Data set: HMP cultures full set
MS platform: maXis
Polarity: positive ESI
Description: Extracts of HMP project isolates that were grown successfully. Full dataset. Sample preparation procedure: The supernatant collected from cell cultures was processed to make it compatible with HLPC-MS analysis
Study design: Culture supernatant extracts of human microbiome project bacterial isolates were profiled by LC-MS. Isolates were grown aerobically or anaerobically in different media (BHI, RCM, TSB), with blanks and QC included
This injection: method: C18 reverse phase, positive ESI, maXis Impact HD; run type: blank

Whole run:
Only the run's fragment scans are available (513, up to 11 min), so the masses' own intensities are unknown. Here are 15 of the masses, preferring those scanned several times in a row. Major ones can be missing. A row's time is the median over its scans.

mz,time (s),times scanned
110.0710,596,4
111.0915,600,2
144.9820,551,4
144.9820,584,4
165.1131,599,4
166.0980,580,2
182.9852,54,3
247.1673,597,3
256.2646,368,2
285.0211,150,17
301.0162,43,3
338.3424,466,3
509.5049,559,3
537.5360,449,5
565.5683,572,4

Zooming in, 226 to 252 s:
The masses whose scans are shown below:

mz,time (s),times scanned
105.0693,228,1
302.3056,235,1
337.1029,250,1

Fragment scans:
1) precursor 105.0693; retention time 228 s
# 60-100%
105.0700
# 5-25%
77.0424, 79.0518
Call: Ion formula C8H9+; adduct and structure open. A better scan would help confirm this.

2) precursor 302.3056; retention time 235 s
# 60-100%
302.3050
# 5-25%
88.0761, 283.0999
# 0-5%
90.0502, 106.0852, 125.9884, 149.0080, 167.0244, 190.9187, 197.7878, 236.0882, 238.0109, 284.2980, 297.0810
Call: Ion formula C18H40NO2+; adduct and structure open.

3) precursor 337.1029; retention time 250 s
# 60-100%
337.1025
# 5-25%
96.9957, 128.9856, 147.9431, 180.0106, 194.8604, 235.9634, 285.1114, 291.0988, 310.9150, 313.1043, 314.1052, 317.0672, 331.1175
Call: Ion formula probably C18H18NaO5+. Another ion of the same compound would help confirm this.

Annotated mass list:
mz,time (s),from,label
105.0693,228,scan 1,probably C8H9+
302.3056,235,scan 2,probably C18H40NO2+
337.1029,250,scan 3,tentatively C18H18NaO5+